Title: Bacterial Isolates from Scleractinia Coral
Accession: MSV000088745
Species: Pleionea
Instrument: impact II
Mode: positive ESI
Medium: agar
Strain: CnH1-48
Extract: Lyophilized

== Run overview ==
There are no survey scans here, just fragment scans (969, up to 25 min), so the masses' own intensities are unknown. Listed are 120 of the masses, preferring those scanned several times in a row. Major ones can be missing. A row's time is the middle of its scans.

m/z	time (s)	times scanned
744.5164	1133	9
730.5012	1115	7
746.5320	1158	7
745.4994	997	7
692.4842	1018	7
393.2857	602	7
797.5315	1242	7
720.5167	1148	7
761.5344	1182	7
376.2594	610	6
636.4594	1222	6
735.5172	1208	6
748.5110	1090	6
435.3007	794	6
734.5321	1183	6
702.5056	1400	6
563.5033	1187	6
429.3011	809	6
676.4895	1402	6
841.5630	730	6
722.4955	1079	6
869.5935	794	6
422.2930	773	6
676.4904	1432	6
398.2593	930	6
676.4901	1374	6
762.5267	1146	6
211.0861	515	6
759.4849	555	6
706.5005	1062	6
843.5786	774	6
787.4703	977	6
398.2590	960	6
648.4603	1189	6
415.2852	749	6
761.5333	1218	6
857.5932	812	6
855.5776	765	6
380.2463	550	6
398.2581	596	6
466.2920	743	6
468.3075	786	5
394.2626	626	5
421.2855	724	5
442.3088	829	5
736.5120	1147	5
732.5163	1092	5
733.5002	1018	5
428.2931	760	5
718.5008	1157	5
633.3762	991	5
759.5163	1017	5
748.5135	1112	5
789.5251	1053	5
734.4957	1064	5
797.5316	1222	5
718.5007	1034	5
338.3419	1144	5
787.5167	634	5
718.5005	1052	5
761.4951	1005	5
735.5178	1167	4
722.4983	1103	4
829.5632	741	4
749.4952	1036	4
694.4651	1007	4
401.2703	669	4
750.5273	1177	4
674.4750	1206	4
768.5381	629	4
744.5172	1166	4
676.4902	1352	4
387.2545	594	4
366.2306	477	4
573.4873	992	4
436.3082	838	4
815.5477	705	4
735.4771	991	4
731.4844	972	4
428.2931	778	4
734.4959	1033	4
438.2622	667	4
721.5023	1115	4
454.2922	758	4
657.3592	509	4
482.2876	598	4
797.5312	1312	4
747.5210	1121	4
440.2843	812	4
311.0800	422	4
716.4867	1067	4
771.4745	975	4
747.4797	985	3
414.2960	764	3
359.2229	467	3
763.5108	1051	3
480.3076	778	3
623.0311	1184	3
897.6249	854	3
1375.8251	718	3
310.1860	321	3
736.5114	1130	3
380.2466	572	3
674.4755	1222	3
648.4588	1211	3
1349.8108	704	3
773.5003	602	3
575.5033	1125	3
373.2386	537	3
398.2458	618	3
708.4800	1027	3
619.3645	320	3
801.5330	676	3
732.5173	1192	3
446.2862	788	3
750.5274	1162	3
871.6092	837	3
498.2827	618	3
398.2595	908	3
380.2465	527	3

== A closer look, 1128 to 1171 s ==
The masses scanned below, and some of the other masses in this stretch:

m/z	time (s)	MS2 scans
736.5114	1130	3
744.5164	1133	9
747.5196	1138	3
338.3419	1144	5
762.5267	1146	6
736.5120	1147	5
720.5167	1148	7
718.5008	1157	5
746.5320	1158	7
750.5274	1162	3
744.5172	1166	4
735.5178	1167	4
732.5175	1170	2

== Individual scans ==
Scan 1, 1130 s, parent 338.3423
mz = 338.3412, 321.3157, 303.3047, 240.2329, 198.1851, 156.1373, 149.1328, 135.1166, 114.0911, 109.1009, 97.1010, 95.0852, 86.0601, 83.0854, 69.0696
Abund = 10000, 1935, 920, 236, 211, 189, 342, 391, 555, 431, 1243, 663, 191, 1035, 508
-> Level 3: C22H43NO | [M+H]+ | FA 22:1 amide or isomer. Compound class: fatty acid amide.
Peak assignments: m/z 69.0696 C5H9+; m/z 83.0854 C6H11+; m/z 95.0852 C7H11+; m/z 97.1010 C7H13+; m/z 109.1009 C8H13+; m/z 114.0911 C6H12NO+; m/z 135.1166 C10H15+; m/z 149.1328 C11H17+; m/z 303.3047 C22H39+ loss of H2O + NH3; m/z 321.3157 C22H41O+ loss of NH3; m/z 338.3412 C22H44NO+ precursor

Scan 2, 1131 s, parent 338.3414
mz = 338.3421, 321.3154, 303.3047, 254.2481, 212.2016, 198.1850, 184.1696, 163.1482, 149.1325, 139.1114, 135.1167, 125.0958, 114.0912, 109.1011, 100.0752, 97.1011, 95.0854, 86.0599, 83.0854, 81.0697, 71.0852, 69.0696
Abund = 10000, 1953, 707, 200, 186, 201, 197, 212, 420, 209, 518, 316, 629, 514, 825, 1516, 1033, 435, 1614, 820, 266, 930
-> Level 3: C22H43NO | [M+H]+ | FA 22:1 amide or isomer. Double-bond position and branching are not determined. Belongs to fatty acid amide.
Peak assignments: m/z 69.0696 C5H9+; m/z 71.0852 C5H11+; m/z 81.0697 C6H9+; m/z 83.0854 C6H11+; m/z 86.0599 C4H8NO+; m/z 95.0854 C7H11+; m/z 97.1011 C7H13+; m/z 100.0752 C5H10NO+; m/z 109.1011 C8H13+; m/z 114.0912 C6H12NO+; m/z 125.0958 C8H13O+; m/z 135.1167 C10H15+; m/z 139.1114 C9H15O+ loss of C13H29N; m/z 149.1325 C11H17+; m/z 163.1482 C12H19+; m/z 184.1696 C11H22NO+ loss of C11H22; m/z 198.1850 C12H24NO+ loss of C10H20; m/z 212.2016 C13H26NO+ loss of C9H18; m/z 254.2481 C16H32NO+ loss of C6H12; m/z 303.3047 C22H39+ loss of H2O + NH3; m/z 321.3154 C22H41O+ loss of NH3; m/z 338.3421 C22H44NO+ precursor

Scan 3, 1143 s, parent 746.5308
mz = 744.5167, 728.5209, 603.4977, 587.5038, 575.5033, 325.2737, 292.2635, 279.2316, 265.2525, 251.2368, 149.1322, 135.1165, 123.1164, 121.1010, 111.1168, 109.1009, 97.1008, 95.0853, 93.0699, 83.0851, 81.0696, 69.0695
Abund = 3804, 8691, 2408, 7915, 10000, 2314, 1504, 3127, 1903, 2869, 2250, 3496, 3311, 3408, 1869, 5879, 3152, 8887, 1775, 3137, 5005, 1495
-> C40H77NO9P+; most likely C40H76NO9P as [M+H]+. No structure assigned. (p = 0.72).
Peak assignments: m/z 69.0695 C5H9+; m/z 81.0696 C6H9+; m/z 83.0851 C6H11+; m/z 93.0699 C7H9+; m/z 95.0853 C7H11+; m/z 97.1008 C7H13+; m/z 109.1009 C8H13+; m/z 111.1168 C8H15+; m/z 121.1010 C9H13+; m/z 123.1164 C9H15+; m/z 135.1165 C10H15+; m/z 149.1322 C11H17+; m/z 251.2368 C17H31O+; m/z 265.2525 C18H33O+; m/z 279.2316 C18H31O2+; m/z 292.2635 C19H34NO+; m/z 325.2737 C20H37O3+; m/z 575.5033 C37H67O4+ loss of C3H10NO5P; m/z 587.5038 C38H67O4+; m/z 603.4977 C38H67O5+; m/z 728.5209 C40H75NO8P+ loss of H2O

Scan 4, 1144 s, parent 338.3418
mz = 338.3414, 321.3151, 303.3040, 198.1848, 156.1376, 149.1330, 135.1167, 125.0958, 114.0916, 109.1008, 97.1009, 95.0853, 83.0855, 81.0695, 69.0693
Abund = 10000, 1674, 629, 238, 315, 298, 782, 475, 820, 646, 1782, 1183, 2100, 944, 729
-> Tentative: FA 22:1 amide (C22H43NO, [M+H]+). Double-bond position and branching are not determined. Compound class: fatty acid amide.
Peak assignments: m/z 69.0693 C5H9+; m/z 81.0695 C6H9+; m/z 83.0855 C6H11+; m/z 95.0853 C7H11+; m/z 97.1009 C7H13+; m/z 109.1008 C8H13+; m/z 114.0916 C6H12NO+; m/z 135.1167 C10H15+; m/z 149.1330 C11H17+; m/z 303.3040 C22H39+ loss of H2O + NH3; m/z 321.3151 C22H41O+ loss of NH3; m/z 338.3414 C22H44NO+ precursor

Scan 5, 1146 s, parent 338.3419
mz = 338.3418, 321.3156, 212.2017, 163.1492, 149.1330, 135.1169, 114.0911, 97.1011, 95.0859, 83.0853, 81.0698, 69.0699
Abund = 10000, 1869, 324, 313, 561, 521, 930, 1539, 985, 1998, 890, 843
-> [M+H]+ of C22H43NO. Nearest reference: FA 22:1 amide; the fit is partial. Double-bond position and branching are not determined. Class: fatty acid amide.
Peak assignments: m/z 69.0699 C5H9+; m/z 81.0698 C6H9+; m/z 83.0853 C6H11+; m/z 95.0859 C7H11+; m/z 97.1011 C7H13+; m/z 114.0911 C6H12NO+; m/z 135.1169 C10H15+; m/z 149.1330 C11H17+; m/z 321.3156 C22H41O+ loss of NH3; m/z 338.3418 C22H44NO+ precursor

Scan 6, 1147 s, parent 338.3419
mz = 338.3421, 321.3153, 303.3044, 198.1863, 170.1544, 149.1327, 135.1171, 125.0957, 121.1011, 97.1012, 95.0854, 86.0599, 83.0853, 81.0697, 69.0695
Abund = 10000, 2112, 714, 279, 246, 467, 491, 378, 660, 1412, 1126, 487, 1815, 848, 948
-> Tentative: FA 22:1 amide (C22H43NO, [M+H]+). Belongs to fatty acid amide.
Peak assignments: m/z 69.0695 C5H9+; m/z 81.0697 C6H9+; m/z 83.0853 C6H11+; m/z 95.0854 C7H11+; m/z 97.1012 C7H13+; m/z 121.1011 C9H13+; m/z 135.1171 C10H15+; m/z 149.1327 C11H17+; m/z 303.3044 C22H39+ loss of H2O + NH3; m/z 321.3153 C22H41O+ loss of NH3; m/z 338.3421 C22H44NO+ precursor

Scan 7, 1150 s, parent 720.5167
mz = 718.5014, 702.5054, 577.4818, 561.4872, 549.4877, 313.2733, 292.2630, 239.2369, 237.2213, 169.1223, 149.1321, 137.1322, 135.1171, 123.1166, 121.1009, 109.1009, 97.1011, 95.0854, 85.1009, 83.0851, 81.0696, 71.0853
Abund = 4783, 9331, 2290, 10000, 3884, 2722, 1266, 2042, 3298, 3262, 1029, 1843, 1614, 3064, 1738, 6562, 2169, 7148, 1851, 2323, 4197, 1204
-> Ranked ion formulas (unconfirmed): C38H75NO9P+ 0.60; C45H70NO6+ 0.23; C40H70N3O8+ 0.11. If right, neutral C38H74NO9P, [M+H]+. If C38H75NO9P+: peaks explained: 702.5054 C38H73NO8P+, 577.4818 C36H65O5+, 561.4872 C36H65O4+, 549.4877 C35H65O4+, 313.2733 C19H37O3+, 292.2630 C19H34NO+, 239.2369 C16H31O+, 237.2213 C16H29O+, 169.1223 C10H17O2+, 149.1321 C11H17+, 137.1322 C10H17+, 135.1171 C10H15+, 123.1166 C9H15+, 121.1009 C9H13+, 109.1009 C8H13+, 97.1011 C7H13+, 95.0854 C7H11+, 85.1009 C6H13+, 83.0851 C6H11+, 81.0696 C6H9+, 71.0853 C5H11+. Mass differences fit H2O to 702.5054.

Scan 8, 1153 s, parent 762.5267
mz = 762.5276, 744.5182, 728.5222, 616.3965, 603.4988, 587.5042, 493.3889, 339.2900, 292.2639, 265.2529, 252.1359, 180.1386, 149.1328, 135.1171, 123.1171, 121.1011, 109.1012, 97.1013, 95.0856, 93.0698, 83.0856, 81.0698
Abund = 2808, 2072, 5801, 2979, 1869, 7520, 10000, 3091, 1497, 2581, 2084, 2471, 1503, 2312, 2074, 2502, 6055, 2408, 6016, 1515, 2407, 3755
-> Tentatively the lipid PS 34:1 (C40H76NO10P, [M+H]+). (p = 0.52).
Peak assignments: m/z 81.0698 C6H9+; m/z 83.0856 C6H11+; m/z 93.0698 C7H9+; m/z 95.0856 C7H11+; m/z 97.1013 C7H13+; m/z 109.1012 C8H13+; m/z 121.1011 C9H13+; m/z 123.1171 C9H15+; m/z 135.1171 C10H15+; m/z 149.1328 C11H17+; m/z 180.1386 C11H18NO+; m/z 252.1359 C10H23NO4P+; m/z 265.2529 C18H33O+; m/z 292.2639 C19H34NO+; m/z 339.2900 C21H39O3+; m/z 493.3889 C30H53O5+; m/z 587.5042 C38H67O4+; m/z 603.4988 C38H67O5+; m/z 616.3965 C32H59NO8P+ loss of C8H18O2; m/z 744.5182 C40H75NO9P+ loss of H2O; m/z 762.5276 C40H77NO10P+ precursor

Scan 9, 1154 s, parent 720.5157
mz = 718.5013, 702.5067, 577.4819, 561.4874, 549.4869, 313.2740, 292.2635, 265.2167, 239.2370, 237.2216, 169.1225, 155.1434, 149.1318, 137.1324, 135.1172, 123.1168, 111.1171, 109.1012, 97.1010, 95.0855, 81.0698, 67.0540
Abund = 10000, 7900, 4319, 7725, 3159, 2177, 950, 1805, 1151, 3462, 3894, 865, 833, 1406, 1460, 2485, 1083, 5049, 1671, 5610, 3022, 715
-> Best ion formula, uncertain: C38H75NO9P+. Another ion of the same compound would help confirm this. (p = 0.52).
Peak assignments: m/z 67.0540 C5H7+; m/z 81.0698 C6H9+; m/z 95.0855 C7H11+; m/z 97.1010 C7H13+; m/z 109.1012 C8H13+; m/z 111.1171 C8H15+; m/z 123.1168 C9H15+; m/z 135.1172 C10H15+; m/z 137.1324 C10H17+; m/z 149.1318 C11H17+; m/z 155.1434 C10H19O+; m/z 169.1225 C10H17O2+; m/z 237.2216 C16H29O+; m/z 239.2370 C16H31O+; m/z 265.2167 C17H29O2+; m/z 292.2635 C19H34NO+; m/z 313.2740 C19H37O3+; m/z 549.4869 C35H65O4+ loss of C3H10NO5P; m/z 561.4874 C36H65O4+; m/z 577.4819 C36H65O5+; m/z 702.5067 C38H73NO8P+ loss of H2O

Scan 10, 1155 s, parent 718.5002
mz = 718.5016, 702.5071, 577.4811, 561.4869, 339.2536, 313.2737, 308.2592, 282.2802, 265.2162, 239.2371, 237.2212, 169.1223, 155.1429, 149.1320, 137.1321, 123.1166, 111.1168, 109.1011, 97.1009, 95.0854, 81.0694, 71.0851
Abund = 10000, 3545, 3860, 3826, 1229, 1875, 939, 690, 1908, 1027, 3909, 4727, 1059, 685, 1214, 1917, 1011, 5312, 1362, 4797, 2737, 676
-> Best ion formula, uncertain: C38H73NO9P+.
Peak assignments: m/z 71.0851 C5H11+; m/z 81.0694 C6H9+; m/z 95.0854 C7H11+; m/z 97.1009 C7H13+; m/z 109.1011 C8H13+; m/z 111.1168 C8H15+; m/z 123.1166 C9H15+; m/z 137.1321 C10H17+; m/z 149.1320 C11H17+; m/z 155.1429 C10H19O+; m/z 169.1223 C10H17O2+; m/z 237.2212 C16H29O+; m/z 239.2371 C16H31O+; m/z 265.2162 C17H29O2+; m/z 282.2802 C18H36NO+; m/z 308.2592 C19H34NO2+; m/z 313.2737 C19H37O3+; m/z 339.2536 C20H35O4+; m/z 561.4869 C36H65O4+ loss of C2H8NO5P; m/z 577.4811 C36H65O5+ loss of C2H8NO4P; m/z 718.5016 C38H73NO9P+ precursor

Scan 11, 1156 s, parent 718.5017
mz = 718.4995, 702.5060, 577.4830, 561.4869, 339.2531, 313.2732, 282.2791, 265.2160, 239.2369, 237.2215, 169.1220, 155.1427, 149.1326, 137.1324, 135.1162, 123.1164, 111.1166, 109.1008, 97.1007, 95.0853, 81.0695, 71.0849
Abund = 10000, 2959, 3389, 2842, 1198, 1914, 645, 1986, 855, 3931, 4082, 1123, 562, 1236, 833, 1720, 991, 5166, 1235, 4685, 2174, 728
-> Best ion formula, uncertain: C38H73NO9P+.
Peak assignments: m/z 71.0849 C5H11+; m/z 81.0695 C6H9+; m/z 95.0853 C7H11+; m/z 97.1007 C7H13+; m/z 109.1008 C8H13+; m/z 111.1166 C8H15+; m/z 123.1164 C9H15+; m/z 135.1162 C10H15+; m/z 137.1324 C10H17+; m/z 149.1326 C11H17+; m/z 155.1427 C10H19O+; m/z 169.1220 C10H17O2+; m/z 237.2215 C16H29O+; m/z 239.2369 C16H31O+; m/z 265.2160 C17H29O2+; m/z 282.2791 C18H36NO+; m/z 313.2732 C19H37O3+; m/z 339.2531 C20H35O4+; m/z 561.4869 C36H65O4+ loss of C2H8NO5P; m/z 577.4830 C36H65O5+ loss of C2H8NO4P; m/z 718.4995 C38H73NO9P+ precursor

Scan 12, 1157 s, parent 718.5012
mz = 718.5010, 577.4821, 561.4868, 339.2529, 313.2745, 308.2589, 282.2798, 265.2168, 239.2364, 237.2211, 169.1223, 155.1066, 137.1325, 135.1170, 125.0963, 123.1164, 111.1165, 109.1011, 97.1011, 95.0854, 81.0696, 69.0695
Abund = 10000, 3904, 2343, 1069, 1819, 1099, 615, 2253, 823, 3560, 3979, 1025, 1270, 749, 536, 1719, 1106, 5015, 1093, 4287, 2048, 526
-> Best ion formula, uncertain: C38H73NO9P+. (p = 0.50).
Peak assignments: m/z 69.0695 C5H9+; m/z 81.0696 C6H9+; m/z 95.0854 C7H11+; m/z 97.1011 C7H13+; m/z 109.1011 C8H13+; m/z 111.1165 C8H15+; m/z 123.1164 C9H15+; m/z 125.0963 C8H13O+; m/z 135.1170 C10H15+; m/z 137.1325 C10H17+; m/z 155.1066 C9H15O2+; m/z 169.1223 C10H17O2+; m/z 237.2211 C16H29O+; m/z 239.2364 C16H31O+; m/z 265.2168 C17H29O2+; m/z 282.2798 C18H36NO+; m/z 308.2589 C19H34NO2+; m/z 313.2745 C19H37O3+; m/z 339.2529 C20H35O4+; m/z 561.4868 C36H65O4+ loss of C2H8NO5P; m/z 577.4821 C36H65O5+ loss of C2H8NO4P; m/z 718.5010 C38H73NO9P+ precursor

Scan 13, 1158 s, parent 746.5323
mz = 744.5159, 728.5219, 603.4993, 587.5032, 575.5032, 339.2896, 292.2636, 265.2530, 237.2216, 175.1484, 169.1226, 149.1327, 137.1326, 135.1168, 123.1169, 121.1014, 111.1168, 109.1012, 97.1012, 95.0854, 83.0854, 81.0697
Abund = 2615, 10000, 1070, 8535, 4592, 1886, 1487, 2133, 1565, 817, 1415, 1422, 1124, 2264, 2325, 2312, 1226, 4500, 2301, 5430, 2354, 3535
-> C40H77NO9P+; most likely C40H76NO9P as [M+H]+. No structure assigned. (p = 0.73).
Peak assignments: m/z 81.0697 C6H9+; m/z 83.0854 C6H11+; m/z 95.0854 C7H11+; m/z 97.1012 C7H13+; m/z 109.1012 C8H13+; m/z 111.1168 C8H15+; m/z 121.1014 C9H13+; m/z 123.1169 C9H15+; m/z 135.1168 C10H15+; m/z 137.1326 C10H17+; m/z 149.1327 C11H17+; m/z 169.1226 C10H17O2+; m/z 175.1484 C13H19+; m/z 237.2216 C16H29O+; m/z 265.2530 C18H33O+; m/z 292.2636 C19H34NO+; m/z 339.2896 C21H39O3+; m/z 575.5032 C37H67O4+ loss of C3H10NO5P; m/z 587.5032 C38H67O4+; m/z 603.4993 C38H67O5+; m/z 728.5219 C40H75NO8P+ loss of H2O

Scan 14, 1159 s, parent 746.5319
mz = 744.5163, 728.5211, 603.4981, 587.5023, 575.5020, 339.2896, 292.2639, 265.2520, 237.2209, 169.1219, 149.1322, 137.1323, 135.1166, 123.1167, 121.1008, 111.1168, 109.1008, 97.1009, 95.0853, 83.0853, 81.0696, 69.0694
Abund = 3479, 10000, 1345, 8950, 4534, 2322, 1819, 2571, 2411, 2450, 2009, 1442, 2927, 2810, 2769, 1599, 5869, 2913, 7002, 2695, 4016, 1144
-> C40H77NO9P+; most likely C40H76NO9P as [M+H]+. No structure assigned. (p = 0.73).
Peak assignments: m/z 69.0694 C5H9+; m/z 81.0696 C6H9+; m/z 83.0853 C6H11+; m/z 95.0853 C7H11+; m/z 97.1009 C7H13+; m/z 109.1008 C8H13+; m/z 111.1168 C8H15+; m/z 121.1008 C9H13+; m/z 123.1167 C9H15+; m/z 135.1166 C10H15+; m/z 137.1323 C10H17+; m/z 149.1322 C11H17+; m/z 169.1219 C10H17O2+; m/z 237.2209 C16H29O+; m/z 265.2520 C18H33O+; m/z 292.2639 C19H34NO+; m/z 339.2896 C21H39O3+; m/z 575.5020 C37H67O4+ loss of C3H10NO5P; m/z 587.5023 C38H67O4+; m/z 603.4981 C38H67O5+; m/z 728.5211 C40H75NO8P+ loss of H2O

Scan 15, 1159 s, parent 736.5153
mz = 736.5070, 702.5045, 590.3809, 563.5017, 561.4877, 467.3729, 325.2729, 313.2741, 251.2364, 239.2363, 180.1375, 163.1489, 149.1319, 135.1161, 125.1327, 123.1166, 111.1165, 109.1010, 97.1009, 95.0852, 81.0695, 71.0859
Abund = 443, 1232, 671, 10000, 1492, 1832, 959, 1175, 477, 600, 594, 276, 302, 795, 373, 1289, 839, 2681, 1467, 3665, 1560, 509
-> Ranked ion formulas (unconfirmed): C45H70NO7+ 0.18; C38H75NO10P+ 0.13. Low-mass fragments fit 135.1161 C10H15+, 123.1166 C9H15+, 111.1165 C8H15+, 109.1010 C8H13+, 97.1009 C7H13+, 95.0852 C7H11+, 81.0695 C6H9+, 71.0859 C5H11+.

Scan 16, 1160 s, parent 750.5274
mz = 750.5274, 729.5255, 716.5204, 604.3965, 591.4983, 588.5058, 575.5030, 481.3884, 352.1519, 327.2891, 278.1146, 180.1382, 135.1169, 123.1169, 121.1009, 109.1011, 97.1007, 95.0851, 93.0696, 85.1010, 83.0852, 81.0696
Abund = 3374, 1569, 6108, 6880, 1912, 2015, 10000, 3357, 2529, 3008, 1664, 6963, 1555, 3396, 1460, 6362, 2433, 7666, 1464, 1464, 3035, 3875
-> Best ion formula, uncertain: C39H77NO10P+. (p = 0.50).
Peak assignments: m/z 81.0696 C6H9+; m/z 83.0852 C6H11+; m/z 85.1010 C6H13+; m/z 93.0696 C7H9+; m/z 95.0851 C7H11+; m/z 97.1007 C7H13+; m/z 109.1011 C8H13+; m/z 121.1009 C9H13+; m/z 123.1169 C9H15+; m/z 135.1169 C10H15+; m/z 180.1382 C11H18NO+; m/z 278.1146 C11H21NO5P+; m/z 327.2891 C20H39O3+; m/z 481.3884 C29H53O5+; m/z 575.5030 C37H67O4+; m/z 591.4983 C37H67O5+; m/z 604.3965 C31H59NO8P+ loss of C8H18O2; m/z 750.5274 C39H77NO10P+ precursor

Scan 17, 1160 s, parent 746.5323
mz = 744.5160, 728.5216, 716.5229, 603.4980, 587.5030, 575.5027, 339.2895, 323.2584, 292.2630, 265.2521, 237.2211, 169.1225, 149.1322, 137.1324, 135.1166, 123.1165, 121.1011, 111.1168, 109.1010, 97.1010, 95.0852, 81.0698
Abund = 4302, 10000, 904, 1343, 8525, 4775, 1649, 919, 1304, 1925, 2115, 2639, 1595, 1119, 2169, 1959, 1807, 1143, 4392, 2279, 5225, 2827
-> C40H77NO9P+; most likely C40H76NO9P as [M+H]+. No structure assigned. (p = 0.73).
Peak assignments: m/z 81.0698 C6H9+; m/z 95.0852 C7H11+; m/z 97.1010 C7H13+; m/z 109.1010 C8H13+; m/z 111.1168 C8H15+; m/z 121.1011 C9H13+; m/z 123.1165 C9H15+; m/z 135.1166 C10H15+; m/z 137.1324 C10H17+; m/z 149.1322 C11H17+; m/z 169.1225 C10H17O2+; m/z 237.2211 C16H29O+; m/z 265.2521 C18H33O+; m/z 292.2630 C19H34NO+; m/z 323.2584 C20H35O3+; m/z 339.2895 C21H39O3+; m/z 575.5027 C37H67O4+ loss of C3H10NO5P; m/z 587.5030 C38H67O4+; m/z 603.4980 C38H67O5+; m/z 716.5229 C39H75NO8P+ loss of CH2O; m/z 728.5216 C40H75NO8P+ loss of H2O

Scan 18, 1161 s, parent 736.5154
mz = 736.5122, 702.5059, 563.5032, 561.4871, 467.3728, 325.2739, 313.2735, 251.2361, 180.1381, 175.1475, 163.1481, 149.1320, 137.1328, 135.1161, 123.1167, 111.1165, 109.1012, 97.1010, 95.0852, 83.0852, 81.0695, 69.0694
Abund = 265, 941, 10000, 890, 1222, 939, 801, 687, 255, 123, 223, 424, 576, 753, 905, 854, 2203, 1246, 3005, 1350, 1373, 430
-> Ranked ion formulas (unconfirmed): C45H70NO7+ 0.14; C38H75NO10P+ 0.09. Low-mass fragments fit 137.1328 C10H17+, 135.1161 C10H15+, 123.1167 C9H15+, 111.1165 C8H15+, 109.1012 C8H13+, 97.1010 C7H13+, 95.0852 C7H11+, 83.0852 C6H11+, 81.0695 C6H9+.

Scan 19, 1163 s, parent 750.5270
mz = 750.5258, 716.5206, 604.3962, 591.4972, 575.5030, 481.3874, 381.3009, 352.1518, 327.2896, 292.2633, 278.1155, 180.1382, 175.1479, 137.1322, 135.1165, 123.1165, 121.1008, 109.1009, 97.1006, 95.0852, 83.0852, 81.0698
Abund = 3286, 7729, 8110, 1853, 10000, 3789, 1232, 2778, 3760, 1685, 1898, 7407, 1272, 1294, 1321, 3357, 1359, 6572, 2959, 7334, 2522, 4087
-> Best ion formula, uncertain: C39H77NO10P+. (p = 0.50).
Peak assignments: m/z 81.0698 C6H9+; m/z 83.0852 C6H11+; m/z 95.0852 C7H11+; m/z 97.1006 C7H13+; m/z 109.1009 C8H13+; m/z 121.1008 C9H13+; m/z 123.1165 C9H15+; m/z 135.1165 C10H15+; m/z 137.1322 C10H17+; m/z 175.1479 C13H19+; m/z 180.1382 C11H18NO+; m/z 278.1155 C11H21NO5P+; m/z 292.2633 C19H34NO+; m/z 327.2896 C20H39O3+; m/z 352.1518 C14H27NO7P+; m/z 381.3009 C23H41O4+; m/z 481.3874 C29H53O5+; m/z 575.5030 C37H67O4+; m/z 591.4972 C37H67O5+; m/z 604.3962 C31H59NO8P+ loss of C8H18O2; m/z 750.5258 C39H77NO10P+ precursor

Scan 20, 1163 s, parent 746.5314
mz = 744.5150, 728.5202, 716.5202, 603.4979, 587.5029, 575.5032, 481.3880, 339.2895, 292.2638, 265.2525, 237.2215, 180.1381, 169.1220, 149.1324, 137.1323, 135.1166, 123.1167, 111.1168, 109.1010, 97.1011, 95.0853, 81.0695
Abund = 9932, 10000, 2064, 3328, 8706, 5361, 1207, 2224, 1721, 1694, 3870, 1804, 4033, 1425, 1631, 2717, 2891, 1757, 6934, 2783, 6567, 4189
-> C40H77NO9P+; most likely C40H76NO9P as [M+H]+. No structure assigned. (p = 0.72).
Peak assignments: m/z 81.0695 C6H9+; m/z 95.0853 C7H11+; m/z 97.1011 C7H13+; m/z 109.1010 C8H13+; m/z 111.1168 C8H15+; m/z 123.1167 C9H15+; m/z 135.1166 C10H15+; m/z 137.1323 C10H17+; m/z 149.1324 C11H17+; m/z 169.1220 C10H17O2+; m/z 180.1381 C11H18NO+; m/z 237.2215 C16H29O+; m/z 265.2525 C18H33O+; m/z 292.2638 C19H34NO+; m/z 339.2895 C21H39O3+; m/z 481.3880 C29H53O5+; m/z 575.5032 C37H67O4+ loss of C3H10NO5P; m/z 587.5029 C38H67O4+; m/z 603.4979 C38H67O5+; m/z 716.5202 C39H75NO8P+ loss of CH2O; m/z 728.5202 C40H75NO8P+ loss of H2O

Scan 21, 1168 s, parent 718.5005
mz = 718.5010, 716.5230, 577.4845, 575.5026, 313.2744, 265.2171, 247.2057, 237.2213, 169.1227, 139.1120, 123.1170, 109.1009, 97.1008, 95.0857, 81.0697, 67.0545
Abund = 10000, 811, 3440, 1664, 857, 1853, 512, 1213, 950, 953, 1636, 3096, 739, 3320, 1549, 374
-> Best ion formula, uncertain: C38H73NO9P+. (p = 0.50).
Peak assignments: m/z 67.0545 C5H7+; m/z 81.0697 C6H9+; m/z 95.0857 C7H11+; m/z 97.1008 C7H13+; m/z 109.1009 C8H13+; m/z 123.1170 C9H15+; m/z 139.1120 C9H15O+; m/z 169.1227 C10H17O2+; m/z 237.2213 C16H29O+; m/z 247.2057 C17H27O+; m/z 265.2171 C17H29O2+; m/z 313.2744 C19H37O3+; m/z 575.5026 C37H67O4+ loss of CH6NO5P; m/z 577.4845 C36H65O5+ loss of C2H8NO4P; m/z 718.5010 C38H73NO9P+ precursor

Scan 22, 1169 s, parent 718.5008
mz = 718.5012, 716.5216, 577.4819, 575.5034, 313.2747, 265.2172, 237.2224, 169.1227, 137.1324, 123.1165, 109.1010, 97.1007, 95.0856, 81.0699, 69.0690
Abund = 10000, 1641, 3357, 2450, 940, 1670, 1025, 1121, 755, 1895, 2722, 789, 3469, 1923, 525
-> Best ion formula, uncertain: C38H73NO9P+. (p = 0.50).
Peak assignments: m/z 69.0690 C5H9+; m/z 81.0699 C6H9+; m/z 95.0856 C7H11+; m/z 97.1007 C7H13+; m/z 109.1010 C8H13+; m/z 123.1165 C9H15+; m/z 137.1324 C10H17+; m/z 169.1227 C10H17O2+; m/z 237.2224 C16H29O+; m/z 265.2172 C17H29O2+; m/z 313.2747 C19H37O3+; m/z 575.5034 C37H67O4+ loss of CH6NO5P; m/z 577.4819 C36H65O5+ loss of C2H8NO4P; m/z 718.5012 C38H73NO9P+ precursor

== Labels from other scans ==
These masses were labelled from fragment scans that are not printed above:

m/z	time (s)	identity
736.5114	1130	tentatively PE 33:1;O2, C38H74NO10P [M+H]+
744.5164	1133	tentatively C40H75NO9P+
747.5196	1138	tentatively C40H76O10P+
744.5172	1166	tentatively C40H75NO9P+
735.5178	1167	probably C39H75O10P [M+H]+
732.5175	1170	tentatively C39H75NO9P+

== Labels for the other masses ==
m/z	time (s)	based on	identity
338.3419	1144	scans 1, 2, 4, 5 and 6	tentatively FA 22:1 amide or an isomer, C22H43NO [M+H]+, usually a lab contaminant
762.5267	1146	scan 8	tentatively PS 34:1, C40H76NO10P [M+H]+
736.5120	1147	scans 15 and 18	unknown
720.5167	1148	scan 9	tentatively C38H75NO9P+
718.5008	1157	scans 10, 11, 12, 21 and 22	tentatively C38H73NO9P+
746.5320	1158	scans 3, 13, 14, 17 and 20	probably C40H76NO9P [M+H]+
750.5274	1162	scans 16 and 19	tentatively C39H77NO10P+